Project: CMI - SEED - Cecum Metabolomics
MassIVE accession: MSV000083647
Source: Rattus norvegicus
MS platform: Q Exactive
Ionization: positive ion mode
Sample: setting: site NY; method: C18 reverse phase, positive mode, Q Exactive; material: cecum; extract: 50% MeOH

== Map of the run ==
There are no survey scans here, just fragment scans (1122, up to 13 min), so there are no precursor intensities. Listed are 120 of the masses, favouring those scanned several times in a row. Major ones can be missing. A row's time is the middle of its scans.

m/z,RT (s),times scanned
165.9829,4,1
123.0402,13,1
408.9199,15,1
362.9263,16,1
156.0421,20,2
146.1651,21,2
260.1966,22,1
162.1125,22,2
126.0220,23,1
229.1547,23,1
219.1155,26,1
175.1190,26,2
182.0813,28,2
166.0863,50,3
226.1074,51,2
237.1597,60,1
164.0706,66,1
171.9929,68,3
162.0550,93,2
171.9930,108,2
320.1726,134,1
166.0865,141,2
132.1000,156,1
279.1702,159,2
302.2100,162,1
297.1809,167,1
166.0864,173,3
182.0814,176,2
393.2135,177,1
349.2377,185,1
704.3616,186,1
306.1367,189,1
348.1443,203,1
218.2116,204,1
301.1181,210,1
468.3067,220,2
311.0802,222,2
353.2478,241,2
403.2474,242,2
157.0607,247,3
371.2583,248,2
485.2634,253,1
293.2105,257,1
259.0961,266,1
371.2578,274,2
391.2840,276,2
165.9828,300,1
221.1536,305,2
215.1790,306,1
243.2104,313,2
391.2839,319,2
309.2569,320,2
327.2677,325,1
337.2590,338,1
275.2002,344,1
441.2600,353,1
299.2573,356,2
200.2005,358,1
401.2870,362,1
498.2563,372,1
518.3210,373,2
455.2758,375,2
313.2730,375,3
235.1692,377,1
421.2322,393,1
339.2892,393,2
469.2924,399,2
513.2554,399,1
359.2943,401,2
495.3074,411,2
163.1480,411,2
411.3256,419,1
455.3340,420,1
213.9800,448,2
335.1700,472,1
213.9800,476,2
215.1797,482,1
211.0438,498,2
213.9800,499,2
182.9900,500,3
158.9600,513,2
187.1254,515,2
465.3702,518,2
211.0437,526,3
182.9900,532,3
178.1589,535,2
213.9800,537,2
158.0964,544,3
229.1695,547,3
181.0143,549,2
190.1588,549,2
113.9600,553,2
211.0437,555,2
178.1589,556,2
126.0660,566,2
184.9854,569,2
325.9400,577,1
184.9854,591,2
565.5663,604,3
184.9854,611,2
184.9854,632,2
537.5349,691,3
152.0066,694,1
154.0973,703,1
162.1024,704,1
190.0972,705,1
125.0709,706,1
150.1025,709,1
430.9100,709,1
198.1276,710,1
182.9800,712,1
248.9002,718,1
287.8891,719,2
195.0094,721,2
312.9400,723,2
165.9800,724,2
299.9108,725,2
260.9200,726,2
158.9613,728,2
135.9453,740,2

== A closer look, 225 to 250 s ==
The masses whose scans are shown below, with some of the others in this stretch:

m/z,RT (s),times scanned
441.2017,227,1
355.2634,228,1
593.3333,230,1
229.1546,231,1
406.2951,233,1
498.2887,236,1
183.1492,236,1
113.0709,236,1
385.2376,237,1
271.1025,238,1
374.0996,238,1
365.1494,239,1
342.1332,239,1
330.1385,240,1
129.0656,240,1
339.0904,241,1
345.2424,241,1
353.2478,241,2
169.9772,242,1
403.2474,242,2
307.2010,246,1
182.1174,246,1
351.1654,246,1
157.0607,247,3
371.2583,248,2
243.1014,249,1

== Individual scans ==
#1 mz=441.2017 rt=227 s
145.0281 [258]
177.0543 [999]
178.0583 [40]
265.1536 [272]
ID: Diferuloyl putrescine, COc1cc(C=CC(=O)NCCCCNC(=O)C=Cc2ccc(O)c(OC)c2)ccc1O; C24H28N2O6, [M+H]+. No standard was run. Class: Cinnamic acids and derivatives.
Peaks:
  265.1536: C14H21N2O3+ from *NCCCCNC(=O)C=Cc1ccc(O)c(OC)c1
  177.0543: C10H9O3+ feruloyl acylium
  145.0281: C9H5O2+
Ranked candidates for C24H28N2O6 [M+H]+:
  94% Diferuloyl putrescine, COc1cc(C=CC(=O)NCCCCNC(=O)C=Cc2ccc(O)c(OC)c2)ccc1O
  6% other

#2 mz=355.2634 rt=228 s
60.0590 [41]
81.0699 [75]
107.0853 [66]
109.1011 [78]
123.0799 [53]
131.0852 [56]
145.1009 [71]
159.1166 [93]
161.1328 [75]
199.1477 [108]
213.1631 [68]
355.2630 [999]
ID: Tentative composition C24H35O2+.
Peaks:
  355.2630: C24H35O2+ precursor
  213.1631: C16H21+
  199.1477: C15H19+
  161.1328: C12H17+
  159.1166: C12H15+
  145.1009: C11H13+
  131.0852: C10H11+
  123.0799: C8H11O+
  109.1011: C8H13+
  107.0853: C8H11+
  81.0699: C6H9+

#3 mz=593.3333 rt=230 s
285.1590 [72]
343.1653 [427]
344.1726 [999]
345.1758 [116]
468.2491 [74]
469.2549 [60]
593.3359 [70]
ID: Likely formula C33H44N4O6 ([M+H]+, ion C33H45N4O6+).
Peaks:
  593.3359: C33H45N4O6+ precursor
  468.2491: C26H34N3O5+
  344.1726: C19H24N2O4+•
  343.1653: C19H23N2O4+
  285.1590: C17H21N2O2+
Ranked candidates for C33H44N4O6 [M+H]+:
  16% CCC1=C(C)C(Cc2[nH]c(C=C3N=C(CC4NC(=O)C(C)C4CC)C(C)=C3CCC(=O)O)c(CCC(=O)O)c2C)NC1=O (in silico)
  84% other

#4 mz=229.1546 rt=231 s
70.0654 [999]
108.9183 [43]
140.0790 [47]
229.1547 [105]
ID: Ion formula C11H21N2O3+; adduct and structure open. Class: Carboxylic acids and derivatives. May be an in-source fragment.
Peaks:
  229.1547: C11H21N2O3+ precursor
  70.0654: C4H8N+

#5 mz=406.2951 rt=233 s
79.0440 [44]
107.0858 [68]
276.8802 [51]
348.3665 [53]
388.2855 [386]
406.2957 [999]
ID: Ion formula C24H40NO4+; adduct and structure open.
Peaks:
  406.2957: C24H40NO4+ precursor
  388.2855: C24H38NO3+
  107.0858: C8H11+

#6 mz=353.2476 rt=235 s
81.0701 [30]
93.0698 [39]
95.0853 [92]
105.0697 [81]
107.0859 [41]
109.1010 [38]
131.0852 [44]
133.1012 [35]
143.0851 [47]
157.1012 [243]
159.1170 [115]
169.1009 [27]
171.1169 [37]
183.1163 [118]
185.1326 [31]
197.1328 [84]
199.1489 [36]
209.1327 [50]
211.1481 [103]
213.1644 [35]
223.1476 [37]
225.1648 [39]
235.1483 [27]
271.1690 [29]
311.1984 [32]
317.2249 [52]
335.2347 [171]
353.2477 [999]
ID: Ion formula C24H33O2+; adduct and structure open. Class: Steroids and steroid derivatives.
Peaks:
  353.2477: C24H33O2+ precursor
  317.2249: C24H29+
  271.1690: C18H23O2+
  235.1483: C18H19+
  225.1648: C17H21+
  223.1476: C17H19+
  213.1644: C16H21+
  211.1481: C16H19+
  209.1327: C16H17+
  199.1489: C15H19+
  197.1328: C15H17+
  185.1326: C14H17+
  183.1163: C14H15+
  171.1169: C13H15+
  169.1009: C13H13+
  159.1170: C12H15+
  157.1012: C12H13+
  143.0851: C11H11+
  133.1012: C10H13+
  131.0852: C10H11+
  109.1010: C8H13+
  107.0859: C8H11+
  105.0697: C8H9+
  95.0853: C7H11+
  93.0698: C7H9+
  81.0701: C6H9+

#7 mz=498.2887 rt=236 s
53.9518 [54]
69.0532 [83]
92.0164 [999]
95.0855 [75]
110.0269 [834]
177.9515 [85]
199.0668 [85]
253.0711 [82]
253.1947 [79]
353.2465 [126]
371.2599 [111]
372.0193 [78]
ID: Tentative composition C26H44NO6S+. Class: Steroids and steroid derivatives.
Peaks:
  371.2599: C21H39O3S+
  353.2465: C24H33O2+
  253.1947: C19H25+
  253.0711: C12H13O6+
  110.0269: C2H8NO2S+
  95.0855: C7H11+
  92.0164: C2H6NOS+

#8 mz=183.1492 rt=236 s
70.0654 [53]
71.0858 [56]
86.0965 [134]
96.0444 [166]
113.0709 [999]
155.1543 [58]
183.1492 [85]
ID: Ion formula C10H19N2O+; adduct and structure open.
Peaks:
  183.1492: C10H19N2O+ precursor
  155.1543: C9H19N2+
  113.0709: C5H9N2O+
  96.0444: C5H6NO+
  86.0965: C5H12N+
  71.0858: C5H11+
  70.0654: C4H8N+

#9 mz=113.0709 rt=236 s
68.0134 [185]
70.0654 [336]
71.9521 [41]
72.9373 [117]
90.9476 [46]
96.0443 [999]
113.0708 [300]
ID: Ion formula C5H9N2O+; adduct and structure open.
Peaks:
  113.0708: C5H9N2O+ precursor
  96.0443: C5H6NO+
  70.0654: C4H8N+
  68.0134: C3H2NO+

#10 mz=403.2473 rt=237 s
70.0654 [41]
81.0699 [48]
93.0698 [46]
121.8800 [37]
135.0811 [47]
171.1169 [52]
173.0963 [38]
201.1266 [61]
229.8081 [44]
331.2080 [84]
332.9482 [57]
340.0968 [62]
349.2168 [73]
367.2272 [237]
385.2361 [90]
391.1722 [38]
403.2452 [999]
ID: Losses from the precursor: H2O to 385.2361, 2 H2O to 367.2272, 3 H2O to 349.2168. Small ions: 171.1169 C13H15+, 135.0811 C9H11O+, 93.0698 C7H9+, 81.0699 C6H9+, 70.0654 C4H8N+.

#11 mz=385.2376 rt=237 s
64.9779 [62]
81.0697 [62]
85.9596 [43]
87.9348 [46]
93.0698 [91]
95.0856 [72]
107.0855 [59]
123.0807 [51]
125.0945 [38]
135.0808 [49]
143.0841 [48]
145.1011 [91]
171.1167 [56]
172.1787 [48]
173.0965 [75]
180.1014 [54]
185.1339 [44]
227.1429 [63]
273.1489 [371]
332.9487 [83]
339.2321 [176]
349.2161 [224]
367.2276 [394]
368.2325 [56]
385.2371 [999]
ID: Ion formula C24H33O4+; adduct and structure open. Class: Steroids and steroid derivatives.
Peaks:
  385.2371: C24H33O4+ precursor
  367.2276: C24H31O3+
  349.2161: C24H29O2+
  339.2321: C23H31O2+
  273.1489: C17H21O3+
  227.1429: C16H19O+
  173.0965: C12H13O+
  171.1167: C13H15+
  145.1011: C11H13+
  135.0808: C9H11O+
  123.0807: C8H11O+
  107.0855: C8H11+
  95.0856: C7H11+
  93.0698: C7H9+
  81.0697: C6H9+

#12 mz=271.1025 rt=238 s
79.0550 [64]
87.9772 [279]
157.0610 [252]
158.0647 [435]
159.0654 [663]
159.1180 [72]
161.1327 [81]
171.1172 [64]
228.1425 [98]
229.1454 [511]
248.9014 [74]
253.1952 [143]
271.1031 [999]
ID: Small ions: 157.0610 C6H9N2O3+.

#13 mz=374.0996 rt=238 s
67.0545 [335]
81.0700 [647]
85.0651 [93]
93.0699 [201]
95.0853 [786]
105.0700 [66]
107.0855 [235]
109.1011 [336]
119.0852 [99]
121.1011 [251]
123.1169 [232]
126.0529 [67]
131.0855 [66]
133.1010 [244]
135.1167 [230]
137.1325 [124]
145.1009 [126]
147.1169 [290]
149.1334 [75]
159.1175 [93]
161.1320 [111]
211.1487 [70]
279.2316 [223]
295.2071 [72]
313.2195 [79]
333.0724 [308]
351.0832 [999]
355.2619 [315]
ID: Small ions: 161.1320 C12H17+, 159.1175 C12H15+, 147.1169 C11H15+, 145.1009 C11H13+, 137.1325 C10H17+, 135.1167 C10H15+, 133.1010 C10H13+, 131.0855 C10H11+, 123.1169 C9H15+, 121.1011 C9H13+, 119.0852 C9H11+, 109.1011 C8H13+, 107.0855 C8H11+, 105.0700 C8H9+, 95.0853 C7H11+, 93.0699 C7H9+, 85.0651 C5H9O+, 81.0700 C6H9+, 67.0545 C5H7+.

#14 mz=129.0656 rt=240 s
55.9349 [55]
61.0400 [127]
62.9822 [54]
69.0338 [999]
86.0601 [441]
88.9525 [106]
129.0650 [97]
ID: Likely formula C5H8N2O2 ([M+H]+, ion C5H9N2O2+).
Peaks:
  129.0650: C5H9N2O2+ precursor
  86.0601: C4H8NO+
  69.0338: C4H5O+
Ranked candidates for C5H8N2O2 [M+H]+:
  18% N-carbamoylbut-2-enamide, CC=CC(=O)NC(N)=O
  82% other

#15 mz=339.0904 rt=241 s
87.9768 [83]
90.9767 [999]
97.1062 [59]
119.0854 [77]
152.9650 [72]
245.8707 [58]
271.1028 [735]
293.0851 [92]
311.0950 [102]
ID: Losses from the precursor: CO to 311.0950. Small ions: 119.0854 C9H11+.

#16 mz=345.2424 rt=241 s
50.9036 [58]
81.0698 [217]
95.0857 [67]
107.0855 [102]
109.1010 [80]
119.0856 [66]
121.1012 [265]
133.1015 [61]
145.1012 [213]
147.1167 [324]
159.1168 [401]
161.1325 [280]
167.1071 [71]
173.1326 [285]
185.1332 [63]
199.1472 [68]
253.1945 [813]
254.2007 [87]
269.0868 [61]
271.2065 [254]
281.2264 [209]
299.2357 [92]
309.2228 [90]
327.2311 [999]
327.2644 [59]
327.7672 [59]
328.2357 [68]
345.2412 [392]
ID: Ion formula C22H33O3+; adduct and structure open.
Peaks:
  345.2412: C22H33O3+ precursor
  327.2311: C22H31O2+
  299.2357: C21H31O+
  281.2264: C21H29+
  271.2065: C19H27O+
  253.1945: C19H25+
  199.1472: C15H19+
  185.1332: C14H17+
  173.1326: C13H17+
  167.1071: C10H15O2+
  161.1325: C12H17+
  159.1168: C12H15+
  147.1167: C11H15+
  145.1012: C11H13+
  133.1015: C10H13+
  121.1012: C9H13+
  119.0856: C9H11+
  109.1010: C8H13+
  107.0855: C8H11+
  95.0857: C7H11+
  81.0698: C6H9+

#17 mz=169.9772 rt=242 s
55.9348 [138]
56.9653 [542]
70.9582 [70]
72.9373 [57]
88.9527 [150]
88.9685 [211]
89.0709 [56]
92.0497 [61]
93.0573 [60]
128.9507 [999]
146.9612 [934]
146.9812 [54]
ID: Likely inorganic or metal-containing ion.

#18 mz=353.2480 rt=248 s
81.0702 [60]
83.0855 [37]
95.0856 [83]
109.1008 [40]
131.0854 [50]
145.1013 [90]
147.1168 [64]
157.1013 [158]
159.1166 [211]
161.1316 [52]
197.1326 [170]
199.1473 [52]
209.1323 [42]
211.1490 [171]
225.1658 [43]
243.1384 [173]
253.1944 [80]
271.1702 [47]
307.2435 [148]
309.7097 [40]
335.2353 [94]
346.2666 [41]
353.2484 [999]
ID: Ion formula C24H33O2+; adduct and structure open. Class: Steroids and steroid derivatives.
Peaks:
  353.2484: C24H33O2+ precursor
  271.1702: C18H23O2+
  253.1944: C19H25+
  243.1384: C16H19O2+
  211.1490: C16H19+
  209.1323: C16H17+
  199.1473: C15H19+
  197.1326: C15H17+
  161.1316: C12H17+
  159.1166: C12H15+
  157.1013: C12H13+
  147.1168: C11H15+
  145.1013: C11H13+
  131.0854: C10H11+
  109.1008: C8H13+
  95.0856: C7H11+
  83.0855: C6H11+
  81.0702: C6H9+

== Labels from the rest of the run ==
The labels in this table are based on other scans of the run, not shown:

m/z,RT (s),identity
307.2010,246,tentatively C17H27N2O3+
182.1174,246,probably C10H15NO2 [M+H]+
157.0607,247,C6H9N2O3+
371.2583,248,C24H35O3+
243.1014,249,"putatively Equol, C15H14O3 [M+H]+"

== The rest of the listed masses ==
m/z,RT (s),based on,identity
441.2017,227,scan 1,"Diferuloyl putrescine, C24H28N2O6 [M+H]+"
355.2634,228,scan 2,tentatively C24H35O2+
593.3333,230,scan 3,probably C33H44N4O6 [M+H]+
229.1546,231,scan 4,C11H21N2O3+
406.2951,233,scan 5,C24H40NO4+
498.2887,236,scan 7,tentatively C26H44NO6S+
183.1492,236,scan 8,C10H19N2O+
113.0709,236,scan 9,C5H9N2O+
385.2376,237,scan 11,C24H33O4+
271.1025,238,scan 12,no label
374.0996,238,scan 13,no label
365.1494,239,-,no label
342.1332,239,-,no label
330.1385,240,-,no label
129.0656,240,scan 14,probably C5H8N2O2 [M+H]+
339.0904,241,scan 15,no label
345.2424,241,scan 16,C22H33O3+
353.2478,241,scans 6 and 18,C24H33O2+
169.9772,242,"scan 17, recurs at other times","probably an inorganic or metal-containing ion (perhaps background, or a peak's tail)"
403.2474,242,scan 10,no label
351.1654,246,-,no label